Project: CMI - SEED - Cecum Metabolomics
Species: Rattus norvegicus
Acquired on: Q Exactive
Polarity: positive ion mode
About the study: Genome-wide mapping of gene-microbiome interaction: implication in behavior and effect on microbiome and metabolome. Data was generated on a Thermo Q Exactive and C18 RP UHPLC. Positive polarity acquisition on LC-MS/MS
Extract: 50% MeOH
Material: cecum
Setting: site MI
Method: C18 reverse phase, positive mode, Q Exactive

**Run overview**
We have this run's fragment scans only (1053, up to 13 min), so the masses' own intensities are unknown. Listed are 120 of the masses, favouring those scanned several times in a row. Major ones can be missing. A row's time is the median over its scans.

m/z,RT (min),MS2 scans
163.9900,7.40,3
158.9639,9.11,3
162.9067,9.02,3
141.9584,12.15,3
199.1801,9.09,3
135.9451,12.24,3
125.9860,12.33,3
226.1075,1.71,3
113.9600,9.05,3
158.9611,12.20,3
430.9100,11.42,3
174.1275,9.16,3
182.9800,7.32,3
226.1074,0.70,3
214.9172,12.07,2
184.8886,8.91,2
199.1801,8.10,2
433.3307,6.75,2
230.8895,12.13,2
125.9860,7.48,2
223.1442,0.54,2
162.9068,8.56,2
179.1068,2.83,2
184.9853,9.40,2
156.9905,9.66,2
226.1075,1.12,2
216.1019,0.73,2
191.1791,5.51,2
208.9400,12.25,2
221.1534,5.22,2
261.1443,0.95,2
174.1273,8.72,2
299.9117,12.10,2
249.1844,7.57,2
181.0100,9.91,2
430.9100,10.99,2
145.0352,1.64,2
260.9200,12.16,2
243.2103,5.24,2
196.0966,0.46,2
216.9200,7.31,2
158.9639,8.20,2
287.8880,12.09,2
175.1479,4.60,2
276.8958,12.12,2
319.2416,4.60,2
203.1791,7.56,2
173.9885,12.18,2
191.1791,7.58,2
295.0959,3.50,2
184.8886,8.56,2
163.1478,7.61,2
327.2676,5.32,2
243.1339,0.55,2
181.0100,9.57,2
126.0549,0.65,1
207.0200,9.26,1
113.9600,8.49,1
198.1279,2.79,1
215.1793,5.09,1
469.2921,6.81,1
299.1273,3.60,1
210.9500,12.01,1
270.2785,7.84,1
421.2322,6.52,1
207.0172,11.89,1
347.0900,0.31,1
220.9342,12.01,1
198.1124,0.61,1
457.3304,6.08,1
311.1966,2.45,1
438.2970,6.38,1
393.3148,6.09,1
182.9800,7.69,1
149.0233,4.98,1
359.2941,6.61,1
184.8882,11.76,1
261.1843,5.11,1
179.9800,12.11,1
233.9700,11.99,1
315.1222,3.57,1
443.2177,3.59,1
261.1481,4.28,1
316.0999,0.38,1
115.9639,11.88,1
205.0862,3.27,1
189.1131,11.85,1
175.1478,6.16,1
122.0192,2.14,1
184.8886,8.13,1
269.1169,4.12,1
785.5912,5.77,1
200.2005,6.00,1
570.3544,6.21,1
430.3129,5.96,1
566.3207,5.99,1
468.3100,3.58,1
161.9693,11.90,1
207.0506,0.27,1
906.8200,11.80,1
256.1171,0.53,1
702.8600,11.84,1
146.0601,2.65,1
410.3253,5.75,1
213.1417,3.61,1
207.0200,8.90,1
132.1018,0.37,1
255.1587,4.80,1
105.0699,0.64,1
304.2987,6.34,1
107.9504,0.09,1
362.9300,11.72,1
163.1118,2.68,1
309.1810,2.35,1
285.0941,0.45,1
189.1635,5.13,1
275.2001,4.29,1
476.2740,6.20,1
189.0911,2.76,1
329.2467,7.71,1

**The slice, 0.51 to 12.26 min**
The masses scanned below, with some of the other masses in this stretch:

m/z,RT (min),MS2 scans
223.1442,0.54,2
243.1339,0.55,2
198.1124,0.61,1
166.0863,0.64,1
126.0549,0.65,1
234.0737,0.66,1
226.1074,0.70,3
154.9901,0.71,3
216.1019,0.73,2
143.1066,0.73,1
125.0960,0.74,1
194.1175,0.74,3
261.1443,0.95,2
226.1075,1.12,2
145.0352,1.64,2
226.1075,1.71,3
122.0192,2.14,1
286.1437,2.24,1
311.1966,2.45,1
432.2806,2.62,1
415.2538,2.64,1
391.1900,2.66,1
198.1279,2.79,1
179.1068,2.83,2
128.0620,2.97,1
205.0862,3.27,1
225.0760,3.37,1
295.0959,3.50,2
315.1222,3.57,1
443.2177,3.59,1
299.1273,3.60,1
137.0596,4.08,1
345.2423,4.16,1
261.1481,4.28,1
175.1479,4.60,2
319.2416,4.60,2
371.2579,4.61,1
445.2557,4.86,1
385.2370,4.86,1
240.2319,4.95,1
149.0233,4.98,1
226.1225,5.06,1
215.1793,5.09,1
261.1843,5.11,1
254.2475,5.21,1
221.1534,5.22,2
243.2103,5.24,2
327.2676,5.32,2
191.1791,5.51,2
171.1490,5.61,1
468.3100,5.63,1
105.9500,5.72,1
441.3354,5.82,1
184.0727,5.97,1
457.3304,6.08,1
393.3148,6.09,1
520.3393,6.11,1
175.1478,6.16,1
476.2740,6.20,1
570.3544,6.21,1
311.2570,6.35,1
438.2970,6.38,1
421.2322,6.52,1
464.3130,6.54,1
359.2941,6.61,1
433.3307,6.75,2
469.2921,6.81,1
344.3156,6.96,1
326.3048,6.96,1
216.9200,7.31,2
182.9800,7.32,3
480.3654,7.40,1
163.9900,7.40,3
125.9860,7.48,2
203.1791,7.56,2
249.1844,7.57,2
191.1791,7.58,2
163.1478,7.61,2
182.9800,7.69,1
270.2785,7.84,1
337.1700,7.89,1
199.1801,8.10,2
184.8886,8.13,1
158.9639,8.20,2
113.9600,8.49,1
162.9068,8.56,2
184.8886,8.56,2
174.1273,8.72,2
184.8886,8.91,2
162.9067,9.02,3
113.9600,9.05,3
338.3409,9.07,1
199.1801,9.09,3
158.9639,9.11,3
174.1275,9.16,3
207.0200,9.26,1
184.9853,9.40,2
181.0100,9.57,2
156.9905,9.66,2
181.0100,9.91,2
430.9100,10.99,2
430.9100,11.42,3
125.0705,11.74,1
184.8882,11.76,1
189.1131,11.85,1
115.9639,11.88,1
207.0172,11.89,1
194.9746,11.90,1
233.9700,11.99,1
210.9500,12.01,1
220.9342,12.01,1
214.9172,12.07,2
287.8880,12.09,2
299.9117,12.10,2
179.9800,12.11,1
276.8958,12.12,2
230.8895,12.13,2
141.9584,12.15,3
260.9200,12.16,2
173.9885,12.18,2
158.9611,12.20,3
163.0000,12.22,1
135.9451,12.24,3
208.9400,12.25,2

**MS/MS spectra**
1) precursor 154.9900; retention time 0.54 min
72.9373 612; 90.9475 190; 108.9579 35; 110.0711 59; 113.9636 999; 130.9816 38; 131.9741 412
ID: Likely inorganic or metal-containing ion.

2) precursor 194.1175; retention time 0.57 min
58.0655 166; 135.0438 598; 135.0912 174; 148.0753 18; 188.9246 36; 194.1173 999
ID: [M]+ of C11H16NO2; best candidate, uncertain: (4-carboxyphenyl)methyl-trimethylazanium, C[N+](C)(C)Cc1ccc(C(=O)O)cc1.
Structure candidates for C11H16NO2 [M]+, most likely first: (4-carboxyphenyl)methyl-trimethylazanium, C[N+](C)(C)Cc1ccc(C(=O)O)cc1 0.55; (3-carboxyphenyl)methyl-trimethylazanium, C[N+](C)(C)Cc1cccc(C(=O)O)c1 0.06; none of these 0.39
Fragment ions: 58.0655 C3H8N+ (loss of C8H8O2); 135.0438 C8H7O2+ (loss of C3H9N); 194.1173 C11H16NO2+ (precursor)

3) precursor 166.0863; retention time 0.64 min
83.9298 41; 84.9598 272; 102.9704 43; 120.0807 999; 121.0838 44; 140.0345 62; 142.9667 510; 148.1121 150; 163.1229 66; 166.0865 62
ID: Ion C9H12NO2+, likely [M+H]+ of C9H11NO2; structure open. This scan alone may not settle the call.
Structure candidates, most likely first: Cinnamic acid, O=C(O)C=Cc1ccccc1 as [M+NH4]+ 0.09; 1-methyl-7-oxo-6-oxabicyclo[3.2.1]octane-5-carbonitrile, CC12CCCC(C#N)(C1)OC2=O as [M+H]+ 0.03; none of these 0.88
Fragment ions: 120.0807 C8H10N+ (loss of CH2O2); 166.0865 C9H12NO2+ (precursor)

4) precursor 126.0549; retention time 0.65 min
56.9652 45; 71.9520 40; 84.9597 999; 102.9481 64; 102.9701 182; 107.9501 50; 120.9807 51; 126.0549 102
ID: The ion is C6H8NO2+. This scan alone may not settle the call. Much of the strong signal is not assigned to this ion.

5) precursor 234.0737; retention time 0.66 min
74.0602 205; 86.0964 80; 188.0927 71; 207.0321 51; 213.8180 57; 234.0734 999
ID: Tentative composition C10H13NNaO4+. This ion alone may not settle the call.

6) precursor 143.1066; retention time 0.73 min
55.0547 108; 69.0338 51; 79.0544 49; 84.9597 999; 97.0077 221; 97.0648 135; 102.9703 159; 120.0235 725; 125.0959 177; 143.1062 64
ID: Tentative composition C8H15O2+. Much of the strong signal is not assigned to this ion.

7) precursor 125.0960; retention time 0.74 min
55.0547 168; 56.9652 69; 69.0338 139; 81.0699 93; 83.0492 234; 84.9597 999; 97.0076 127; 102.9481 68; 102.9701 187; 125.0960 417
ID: Ion C8H13O+, likely [M+H]+ of C8H12O; structure open. Much of the strong signal is not assigned to this ion.

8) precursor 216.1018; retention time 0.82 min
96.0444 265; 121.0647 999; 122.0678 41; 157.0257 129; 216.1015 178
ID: Ion C13H14NO2+, likely [M+H]+ of C13H13NO2; structure open.
Fragment ions: 96.0444 C5H6NO+ (loss of C8H8O); 121.0647 C8H9O+ (loss of C5H5NO); 216.1015 C13H14NO2+ (precursor)

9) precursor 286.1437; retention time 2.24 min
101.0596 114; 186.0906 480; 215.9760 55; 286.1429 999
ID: Ion C17H20NO3+, likely [M+H]+ of C17H19NO3; structure open.
Fragment ions: 101.0596 C5H9O2+ (loss of C12H11NO); 186.0906 C12H12NO+ (loss of C5H8O2); 286.1429 C17H20NO3+ (precursor)

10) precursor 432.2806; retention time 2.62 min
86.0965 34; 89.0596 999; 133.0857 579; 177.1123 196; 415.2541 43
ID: [M+NH4]+ of C18H38O10, probably Nonaethylene glycol, OCCOCCOCCOCCOCCOCCOCCOCCOCCO. Likely class: Organooxygen compounds.
Structure candidates for C18H38O10 [M+NH4]+, most likely first: Nonaethylene glycol, OCCOCCOCCOCCOCCOCCOCCOCCOCCO 0.87; none of these 0.13
Fragment ions: 89.0596 C4H9O2+ (*CCOCCO); 133.0857 C6H13O3+ (*CCOCCOCCO); 177.1123 C8H17O4+ (*CCOCCOCCOCCO); 415.2541 C18H39O10+ (loss of NH3)

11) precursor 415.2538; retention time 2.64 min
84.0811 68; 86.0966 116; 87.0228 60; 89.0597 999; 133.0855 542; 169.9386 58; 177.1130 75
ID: Elutes with scan 10, and the two masses fit one molecule, C18H38O10, as [M+NH4]+ there and [M+H]+ here. Without that clue: By mass alone: 133.0855 C6H13O3+, 89.0597 C4H9O2+, 86.0966 C5H12N+, 84.0811 C5H10N+. Tentative formulas, best first: C19H35N4O6+ 0.09.

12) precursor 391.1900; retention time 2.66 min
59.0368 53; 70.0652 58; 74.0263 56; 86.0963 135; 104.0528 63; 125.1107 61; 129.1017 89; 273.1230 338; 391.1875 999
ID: By mass alone: 86.0963 C5H12N+, 70.0652 C4H8N+.

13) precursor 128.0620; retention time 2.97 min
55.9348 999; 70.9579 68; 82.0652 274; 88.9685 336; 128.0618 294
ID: Likely inorganic or metal-containing ion. This scan alone may not settle the call.

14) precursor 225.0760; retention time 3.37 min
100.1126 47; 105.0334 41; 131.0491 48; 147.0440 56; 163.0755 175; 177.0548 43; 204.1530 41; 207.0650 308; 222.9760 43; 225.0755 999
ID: Ion C11H13O5+, likely [M+H]+ of C11H12O5; structure open.
Fragment ions: 105.0334 C7H5O+ (loss of C4H8O4); 131.0491 C9H7O+ (loss of C2H6O4); 147.0440 C9H7O2+ (loss of C2H6O3); 163.0755 C10H11O2+ (loss of CH2O3); 177.0548 C10H9O3+ (loss of CH4O2); 207.0650 C11H11O4+ (loss of H2O); 225.0755 C11H13O5+ (precursor)

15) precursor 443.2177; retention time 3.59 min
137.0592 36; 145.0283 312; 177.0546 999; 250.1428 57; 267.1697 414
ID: The ion is C24H31N2O6+. Likely class: Cinnamic acids and derivatives.
Fragment ions: 145.0283 C9H5O2+; 177.0546 C10H9O3+; 250.1428 C14H20NO3+ (loss of C10H11NO3); 267.1697 C14H23N2O3+ (loss of C10H8O3)

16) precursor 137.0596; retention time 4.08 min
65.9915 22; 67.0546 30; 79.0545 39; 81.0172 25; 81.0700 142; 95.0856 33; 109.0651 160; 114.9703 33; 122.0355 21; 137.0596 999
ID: The ion is C8H9O2+.
Fragment ions: 67.0546 C5H7+ (loss of C3H2O2); 79.0545 C6H7+ (loss of C2H2O2); 81.0700 C6H9+ (loss of C2O2); 109.0651 C7H9O+ (loss of CO); 122.0355 C7H6O2+•; 137.0596 C8H9O2+ (precursor)

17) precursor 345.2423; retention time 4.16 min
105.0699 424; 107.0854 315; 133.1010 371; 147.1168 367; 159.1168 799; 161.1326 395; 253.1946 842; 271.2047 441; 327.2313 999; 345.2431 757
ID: The ion is C22H33O3+.
Structure candidates, most likely first: Dinorhyocholic acid, CC(C(=O)O)C1CCC2C3C(O)C(O)C4CC(O)CCC4(C)C3CCC12C as [M+H-2H2O]+ 0.17; CC1C(=O)OC2CC3C4CCC5CC6OC6CC5(C)C4CCC3(C)C21 as [M+H]+ 0.09; CC1C(=O)OC2CC3C4CCC5CC(O)C(O)CC5(C)C4CCC3(C)C21 as [M+H-H2O]+ 0.07; CC(C(=O)O)C1CCC2C3CC(=O)C45CC4CCC5(C)C3CCC12C as [M+H]+ 0.04; CC1C(=O)OC2CC3C4CCC5CC(=O)CCC5(C)C4CCC3(C)C21 as [M+H]+ 0.04; none of these 0.59
Fragment ions: 105.0699 C8H9+; 107.0854 C8H11+; 133.1010 C10H13+; 147.1168 C11H15+ (loss of C11H18O3); 159.1168 C12H15+ (loss of C10H18O3); 161.1326 C12H17+ (loss of C10H16O3); 253.1946 C19H25+ (loss of C3H8O3); 271.2047 C19H27O+ (loss of C3H6O2); 327.2313 C22H31O2+ (loss of H2O); 345.2431 C22H33O3+ (precursor)

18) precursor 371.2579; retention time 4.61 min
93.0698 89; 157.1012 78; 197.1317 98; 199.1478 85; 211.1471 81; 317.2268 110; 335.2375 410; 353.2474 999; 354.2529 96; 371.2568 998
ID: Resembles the [M+H-H2O]+ spectrum of 12-Ketolithocholic acid (CC(CCC(=O)O)C1CCC2C3CCC4CC(O)CCC4(C)C3CC(=O)C12C, m/z 373.2737); the precursor differs by -H2. That gives C24H35O3+. The scaffold is a hypothesis.
Fragment ions: 93.0698 C7H9+; 157.1012 C12H13+; 197.1317 C15H17+ (loss of C9H18O3); 199.1478 C15H19+ (loss of C9H16O3); 211.1471 C16H19+ (loss of C8H16O3); 317.2268 C24H29+ (loss of 3 H2O); 335.2375 C24H31O+ (loss of 2 H2O); 353.2474 C24H33O2+ (loss of H2O); 371.2568 C24H35O3+ (precursor)

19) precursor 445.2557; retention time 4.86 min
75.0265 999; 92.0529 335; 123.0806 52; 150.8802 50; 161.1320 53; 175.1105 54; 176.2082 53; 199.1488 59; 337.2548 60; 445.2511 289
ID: The ion is C24H38NaO6+. This scan alone may not settle the call. Much of the strong signal is not assigned to this ion.

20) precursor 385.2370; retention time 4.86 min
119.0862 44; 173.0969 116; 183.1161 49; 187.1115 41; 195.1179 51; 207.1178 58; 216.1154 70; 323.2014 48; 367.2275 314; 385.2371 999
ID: The ion is C24H33O4+.
Structure candidates for C24H32O4 [M+H]+, most likely first: CC(CCC(=O)O)C1CCC2C3C=CC4=CC(=O)CCC4(C)C3CC(=O)C12C 0.20; CC(=O)CCC1(O)CCC2C3C4CC4C4=CC(=O)CCC4(C)C34OC4CC21C 0.11; none of these 0.69
Fragment ions: 119.0862 C9H11+; 173.0969 C12H13O+; 183.1161 C14H15+; 187.1115 C13H15O+ (loss of C11H18O3); 323.2014 C22H27O2+ (loss of C2H6O2); 367.2275 C24H31O3+ (loss of H2O); 385.2371 C24H33O4+ (precursor)

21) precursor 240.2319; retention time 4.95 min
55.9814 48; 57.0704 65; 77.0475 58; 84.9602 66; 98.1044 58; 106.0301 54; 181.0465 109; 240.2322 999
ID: The ion is C15H30NO+. This scan alone may not settle the call.

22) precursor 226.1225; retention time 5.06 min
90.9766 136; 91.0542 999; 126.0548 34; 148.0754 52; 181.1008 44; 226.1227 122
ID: The ion is C15H16NO+.
Fragment ions: 91.0542 C7H7+ (loss of C8H9NO); 148.0754 C9H10NO+ (loss of C6H6); 181.1008 C14H13+ (loss of CH3NO); 226.1227 C15H16NO+ (precursor)

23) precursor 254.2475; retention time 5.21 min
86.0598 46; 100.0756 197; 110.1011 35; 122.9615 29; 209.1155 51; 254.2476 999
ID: The ion is C16H32NO+.
Fragment ions: 86.0598 C4H8NO+ (loss of C12H24); 100.0756 C5H10NO+ (loss of C11H22); 254.2476 C16H32NO+ (precursor)

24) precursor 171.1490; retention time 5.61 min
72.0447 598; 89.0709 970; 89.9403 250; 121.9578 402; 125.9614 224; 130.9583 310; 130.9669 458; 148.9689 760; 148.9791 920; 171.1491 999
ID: Ion C9H19N2O+, likely [M+H]+ of C9H18N2O; structure open. Much of the strong signal is not assigned to this ion.

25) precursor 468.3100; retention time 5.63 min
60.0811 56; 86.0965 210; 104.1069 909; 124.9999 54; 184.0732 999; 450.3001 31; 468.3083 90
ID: C22H47NO7P, seen as [M]+: LPC 14:0. Belongs to lysophosphatidylcholine.
Fragment ions: 60.0811 C3H10N+; 86.0965 C5H12N+; 104.1069 C5H14NO+; 124.9999 C2H6O4P+; 184.0732 C5H15NO4P+; 468.3083 C22H47NO7P+ (precursor)

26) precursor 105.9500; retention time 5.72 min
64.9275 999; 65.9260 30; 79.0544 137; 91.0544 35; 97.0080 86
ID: Likely inorganic or metal-containing ion.

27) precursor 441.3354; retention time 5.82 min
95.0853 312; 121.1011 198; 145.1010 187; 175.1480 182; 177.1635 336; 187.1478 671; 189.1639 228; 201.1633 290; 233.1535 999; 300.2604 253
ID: The ion is C29H45O3+.
Fragment ions: 95.0853 C7H11+; 121.1011 C9H13+; 145.1010 C11H13+; 175.1480 C13H19+; 177.1635 C13H21+; 187.1478 C14H19+; 189.1639 C14H21+; 201.1633 C15H21+; 233.1535 C15H21O2+

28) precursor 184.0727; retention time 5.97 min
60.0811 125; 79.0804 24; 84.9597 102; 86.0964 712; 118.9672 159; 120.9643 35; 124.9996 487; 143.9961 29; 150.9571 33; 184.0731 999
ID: The ion is C5H15NO4P+. Likely class: Organonitrogen compounds.
Fragment ions: 60.0811 C3H10N+ (loss of C2H5O4P); 86.0964 C5H12N+ (loss of H3PO4); 124.9996 C2H6O4P+ (loss of C3H9N); 184.0731 C5H15NO4P+ (precursor)

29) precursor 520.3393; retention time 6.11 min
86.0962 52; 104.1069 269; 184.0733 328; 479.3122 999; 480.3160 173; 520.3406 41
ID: The ion is C26H51NO7P+. Likely class: Glycerophospholipids.
Fragment ions: 86.0962 C5H12N+; 104.1069 C5H14NO+; 184.0733 C5H15NO4P+; 479.3122 C24H48O7P+ (loss of C2H3N); 520.3406 C26H51NO7P+ (precursor)

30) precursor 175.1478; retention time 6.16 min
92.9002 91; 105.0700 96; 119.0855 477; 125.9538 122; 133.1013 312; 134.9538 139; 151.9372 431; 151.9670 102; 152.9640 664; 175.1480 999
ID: The ion is C13H19+. This scan alone may not settle the call.

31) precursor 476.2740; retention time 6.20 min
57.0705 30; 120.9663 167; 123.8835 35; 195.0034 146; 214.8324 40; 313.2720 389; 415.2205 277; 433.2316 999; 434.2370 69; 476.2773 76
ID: [M+Na]+ of LPE 16:0, C21H44NO7P; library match, given at the level the spectrum supports. Class: lysophosphatidylethanolamine.
Fragment ions: 195.0034 C3H9NaO6P+; 415.2205 C19H37NaO6P+ (loss of C2H7NO); 433.2316 C19H39NaO7P+ (loss of C2H5N); 476.2773 C21H44NNaO7P+ (precursor)

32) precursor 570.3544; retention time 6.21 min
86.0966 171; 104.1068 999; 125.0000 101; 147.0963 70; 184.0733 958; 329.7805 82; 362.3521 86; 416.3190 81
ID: lysophosphatidylcholine; LPC 22:5; C30H52NO7P; [M+H]+.
Fragment ions: 86.0966 C5H12N+; 104.1068 C5H14NO+; 125.0000 C2H6O4P+; 184.0733 C5H15NO4P+

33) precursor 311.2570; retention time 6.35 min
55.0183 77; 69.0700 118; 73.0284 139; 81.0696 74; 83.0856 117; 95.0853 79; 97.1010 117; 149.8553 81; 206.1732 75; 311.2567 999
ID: A weak lead: MG 16:1, C19H36O4, [M+H-H2O]+.
Fragment ions: 55.0183 C3H3O+; 69.0700 C5H9+; 73.0284 C3H5O2+; 81.0696 C6H9+; 83.0856 C6H11+; 95.0853 C7H11+; 97.1010 C7H13+; 311.2567 C19H35O3+ (precursor)

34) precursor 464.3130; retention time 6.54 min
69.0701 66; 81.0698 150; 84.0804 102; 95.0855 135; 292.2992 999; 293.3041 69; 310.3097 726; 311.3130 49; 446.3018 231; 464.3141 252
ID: Ion C23H47NO6P+, likely [M+H]+ of C23H46NO6P; structure open. Likely class: Glycerophospholipids.
Structure candidates for C23H46NO6P [M+H]+, most likely first: CCCCCC=CCC=CCCCCCCCCNCCOP(=O)(O)OCC(O)CO (in silico) 0.13; none of these 0.87
Fragment ions: 69.0701 C5H9+; 81.0698 C6H9+; 84.0804 C5H10N+; 95.0855 C7H11+; 292.2992 C20H38N+ (loss of C3H9O6P); 310.3097 C20H40NO+ (loss of C3H7O5P); 446.3018 C23H45NO5P+ (loss of H2O); 464.3141 C23H47NO6P+ (precursor)

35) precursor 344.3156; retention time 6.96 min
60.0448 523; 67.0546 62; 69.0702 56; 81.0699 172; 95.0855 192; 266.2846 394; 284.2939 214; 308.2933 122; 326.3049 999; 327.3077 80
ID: Lipid Cer 20:0;O2 (C20H41NO3, [M+H]+); chains and positions are not fixed.
Fragment ions: 60.0448 C2H6NO+; 67.0546 C5H7+; 69.0702 C5H9+; 81.0699 C6H9+; 95.0855 C7H11+; 266.2846 C18H36N+ (loss of C2H6O3); 284.2939 C18H38NO+ (loss of C2H4O2); 326.3049 C20H40NO2+ (loss of H2O)

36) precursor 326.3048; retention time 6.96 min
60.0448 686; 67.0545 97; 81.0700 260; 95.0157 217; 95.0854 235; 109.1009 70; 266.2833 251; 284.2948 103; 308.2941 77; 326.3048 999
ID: Appears at about the same time as scan 35, and the two masses fit one molecule, C20H41NO3, as [M+H]+ there and [M+H-H2O]+ here. The ion is then C20H40NO2+.
Fragment ions: 60.0448 C2H6NO+; 67.0545 C5H7+; 81.0700 C6H9+; 95.0854 C7H11+; 109.1009 C8H13+; 266.2833 C18H36N+ (loss of C2H4O2); 284.2948 C18H38NO+ (loss of C2H2O); 308.2941 C20H38NO+ (loss of H2O); 326.3048 C20H40NO2+ (precursor)

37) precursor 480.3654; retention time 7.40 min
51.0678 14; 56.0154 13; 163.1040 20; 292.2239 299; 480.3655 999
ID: The ion is C26H51NNaO5+.
Fragment ions: 292.2239 C16H31NNaO2+ (loss of C10H20O3); 480.3655 C26H51NNaO5+ (precursor)

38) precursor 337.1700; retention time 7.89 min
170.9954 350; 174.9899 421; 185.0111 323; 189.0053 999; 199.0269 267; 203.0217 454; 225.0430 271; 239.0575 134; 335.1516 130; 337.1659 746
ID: Reads as nickel adduct ion (NiC15H35O2S+).

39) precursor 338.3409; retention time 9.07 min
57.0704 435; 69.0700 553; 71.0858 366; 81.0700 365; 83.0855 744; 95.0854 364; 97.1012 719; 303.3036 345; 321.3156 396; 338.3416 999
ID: FA 22:1 amide, C22H43NO, [M+H]+ (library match). Double-bond position and branching are not determined. Compound class: fatty acid amide.
Fragment ions: 57.0704 C4H9+; 69.0700 C5H9+; 71.0858 C5H11+; 81.0700 C6H9+; 83.0855 C6H11+; 95.0854 C7H11+; 97.1012 C7H13+; 303.3036 C22H39+ (loss of H2O + NH3); 321.3156 C22H41O+ (loss of NH3); 338.3416 C22H44NO+ (precursor)

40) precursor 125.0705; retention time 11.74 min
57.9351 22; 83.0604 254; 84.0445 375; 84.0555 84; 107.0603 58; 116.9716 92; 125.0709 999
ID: The ion is C6H9N2O+.
Fragment ions: 83.0604 C4H7N2+ (loss of C2H2O); 84.0445 C4H6NO+ (loss of C2H3N); 107.0603 C6H7N2+ (loss of H2O); 125.0709 C6H9N2O+ (precursor)

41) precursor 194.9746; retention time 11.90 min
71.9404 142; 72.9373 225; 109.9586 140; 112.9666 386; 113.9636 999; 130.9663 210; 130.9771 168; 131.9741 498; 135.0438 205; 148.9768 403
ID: Likely inorganic or metal-containing ion.

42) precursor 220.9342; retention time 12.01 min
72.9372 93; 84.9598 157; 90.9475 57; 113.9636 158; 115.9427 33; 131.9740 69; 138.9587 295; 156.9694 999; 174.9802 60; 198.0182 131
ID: Likely inorganic or metal-containing ion.

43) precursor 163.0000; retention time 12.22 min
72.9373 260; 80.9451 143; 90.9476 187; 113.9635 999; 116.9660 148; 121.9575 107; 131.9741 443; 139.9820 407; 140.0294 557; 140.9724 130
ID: Likely inorganic or metal-containing ion.

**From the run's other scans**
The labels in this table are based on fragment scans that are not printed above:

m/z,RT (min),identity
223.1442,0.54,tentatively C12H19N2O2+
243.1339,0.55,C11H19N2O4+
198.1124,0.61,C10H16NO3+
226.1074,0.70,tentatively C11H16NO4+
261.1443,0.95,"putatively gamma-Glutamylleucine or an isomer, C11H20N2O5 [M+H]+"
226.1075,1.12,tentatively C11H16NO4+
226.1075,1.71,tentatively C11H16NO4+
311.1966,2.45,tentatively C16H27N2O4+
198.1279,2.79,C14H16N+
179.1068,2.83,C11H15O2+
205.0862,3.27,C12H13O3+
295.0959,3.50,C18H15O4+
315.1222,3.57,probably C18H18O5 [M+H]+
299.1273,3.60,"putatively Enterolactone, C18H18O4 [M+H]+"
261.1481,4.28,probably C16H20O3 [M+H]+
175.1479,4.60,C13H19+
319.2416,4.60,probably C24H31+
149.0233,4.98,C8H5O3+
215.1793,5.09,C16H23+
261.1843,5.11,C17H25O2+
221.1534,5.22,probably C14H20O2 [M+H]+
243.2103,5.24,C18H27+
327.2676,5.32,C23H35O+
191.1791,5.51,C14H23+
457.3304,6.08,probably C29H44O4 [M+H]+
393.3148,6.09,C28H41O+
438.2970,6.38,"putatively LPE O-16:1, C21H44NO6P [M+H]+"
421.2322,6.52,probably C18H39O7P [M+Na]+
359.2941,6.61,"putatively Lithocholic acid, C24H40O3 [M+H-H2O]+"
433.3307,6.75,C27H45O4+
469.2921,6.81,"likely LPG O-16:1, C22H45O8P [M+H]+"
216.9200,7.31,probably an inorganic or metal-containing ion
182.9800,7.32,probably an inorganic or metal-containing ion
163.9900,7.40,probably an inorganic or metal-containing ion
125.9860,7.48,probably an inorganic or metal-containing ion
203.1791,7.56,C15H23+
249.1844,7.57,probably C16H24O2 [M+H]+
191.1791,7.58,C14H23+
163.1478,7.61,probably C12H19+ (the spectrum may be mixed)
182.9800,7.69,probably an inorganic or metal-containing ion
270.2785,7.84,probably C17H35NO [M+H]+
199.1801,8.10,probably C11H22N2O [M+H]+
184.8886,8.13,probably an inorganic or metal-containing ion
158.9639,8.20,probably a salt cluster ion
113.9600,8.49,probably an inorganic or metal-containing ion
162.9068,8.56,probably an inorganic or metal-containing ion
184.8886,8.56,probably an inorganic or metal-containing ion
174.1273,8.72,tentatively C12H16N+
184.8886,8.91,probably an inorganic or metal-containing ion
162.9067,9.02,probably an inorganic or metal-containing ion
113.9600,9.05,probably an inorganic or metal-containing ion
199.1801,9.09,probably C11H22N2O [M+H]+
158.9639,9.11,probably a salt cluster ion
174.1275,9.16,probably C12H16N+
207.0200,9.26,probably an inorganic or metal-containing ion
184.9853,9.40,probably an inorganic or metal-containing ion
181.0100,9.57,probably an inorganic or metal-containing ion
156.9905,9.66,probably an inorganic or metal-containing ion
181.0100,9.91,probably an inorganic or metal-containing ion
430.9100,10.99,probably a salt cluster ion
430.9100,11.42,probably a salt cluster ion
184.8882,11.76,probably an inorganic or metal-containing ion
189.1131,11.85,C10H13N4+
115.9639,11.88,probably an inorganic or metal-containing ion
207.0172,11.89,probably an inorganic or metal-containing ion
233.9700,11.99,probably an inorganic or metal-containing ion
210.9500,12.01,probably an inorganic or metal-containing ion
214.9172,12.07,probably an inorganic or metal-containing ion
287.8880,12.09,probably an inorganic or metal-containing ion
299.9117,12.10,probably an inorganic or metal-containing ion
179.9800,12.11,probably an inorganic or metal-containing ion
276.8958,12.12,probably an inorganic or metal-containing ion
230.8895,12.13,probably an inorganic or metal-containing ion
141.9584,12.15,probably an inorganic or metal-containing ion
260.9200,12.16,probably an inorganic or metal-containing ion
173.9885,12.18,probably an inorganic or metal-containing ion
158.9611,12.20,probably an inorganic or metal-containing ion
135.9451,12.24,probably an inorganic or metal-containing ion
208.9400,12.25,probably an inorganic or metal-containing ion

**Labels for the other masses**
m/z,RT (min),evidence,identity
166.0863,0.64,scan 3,probably C9H11NO2 [M+H]+
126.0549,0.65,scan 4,probably C6H8NO2+ (the spectrum may be mixed)
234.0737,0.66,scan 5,tentatively C10H13NNaO4+
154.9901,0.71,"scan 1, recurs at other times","probably an inorganic or metal-containing ion (perhaps background, or a peak's tail)"
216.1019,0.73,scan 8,probably C13H13NO2 [M+H]+
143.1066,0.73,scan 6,tentatively C8H15O2+ (the spectrum may be mixed)
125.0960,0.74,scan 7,probably C8H12O [M+H]+ (the spectrum may be mixed)
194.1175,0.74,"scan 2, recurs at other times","tentatively (4-carboxyphenyl)methyl-trimethylazanium, C11H16NO2 [M]+, usually a lab contaminant (perhaps background, or a peak's tail)"
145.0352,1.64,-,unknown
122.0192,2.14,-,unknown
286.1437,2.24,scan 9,probably C17H19NO3 [M+H]+
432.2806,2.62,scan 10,"likely Nonaethylene glycol, C18H38O10 [M+NH4]+, usually a lab contaminant"
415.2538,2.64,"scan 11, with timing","probably [M+H]+ of the molecule that gives 432.2806 (likely Nonaethylene glycol), usually a lab contaminant"
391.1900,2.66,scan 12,unknown
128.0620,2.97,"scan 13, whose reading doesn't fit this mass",unknown
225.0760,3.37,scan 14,probably C11H12O5 [M+H]+
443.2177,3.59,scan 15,C24H31N2O6+
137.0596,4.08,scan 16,C8H9O2+
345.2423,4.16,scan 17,C22H33O3+
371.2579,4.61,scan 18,C24H35O3+
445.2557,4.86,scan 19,probably C24H38NaO6+ (the spectrum may be mixed)
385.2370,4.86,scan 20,C24H33O4+
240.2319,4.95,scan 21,probably C15H30NO+
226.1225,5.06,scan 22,C15H16NO+
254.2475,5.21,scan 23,C16H32NO+
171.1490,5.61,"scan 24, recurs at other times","probably C9H18N2O [M+H]+ (the spectrum may be mixed) (perhaps background, or a peak's tail)"
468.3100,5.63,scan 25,"putatively LPC 14:0, C22H47NO7P [M]+"
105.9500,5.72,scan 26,probably an inorganic or metal-containing ion
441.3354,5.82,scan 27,C29H45O3+
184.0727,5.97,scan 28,C5H15NO4P+
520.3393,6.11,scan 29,C26H51NO7P+
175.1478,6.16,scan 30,probably C13H19+
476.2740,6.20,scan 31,"putatively LPE 16:0, C21H44NO7P [M+Na]+"
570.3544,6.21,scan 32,"LPC 22:5, C30H52NO7P [M+H]+"
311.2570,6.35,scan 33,"tentatively MG 16:1, C19H36O4 [M+H-H2O]+"
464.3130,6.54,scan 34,probably C23H46NO6P [M+H]+
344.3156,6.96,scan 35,"Cer 20:0;O2, C20H41NO3 [M+H]+"
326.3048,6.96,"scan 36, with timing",probably [M+H-H2O]+ of the molecule that gives 344.3156 (Cer 20:0;O2)
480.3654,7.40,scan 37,C26H51NNaO5+
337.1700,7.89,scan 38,probably a nickel adduct ion
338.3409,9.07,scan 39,"putatively FA 22:1 amide, C22H43NO [M+H]+, usually a lab contaminant"
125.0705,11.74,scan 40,C6H9N2O+
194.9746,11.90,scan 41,probably an inorganic or metal-containing ion
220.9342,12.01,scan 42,probably an inorganic or metal-containing ion
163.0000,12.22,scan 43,probably an inorganic or metal-containing ion

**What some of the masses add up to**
- At 2.62 min, 2 masses probably come from one molecule, likely Nonaethylene glycol (C18H38O10), usually a lab contaminant: 432.2806 [M+NH4]+ and 415.2538 [M+H]+.
- At 6.96 min, 2 masses probably come from one molecule, Cer 20:0;O2 (C20H41NO3): 344.3156 [M+H]+ and 326.3048 [M+H-H2O]+.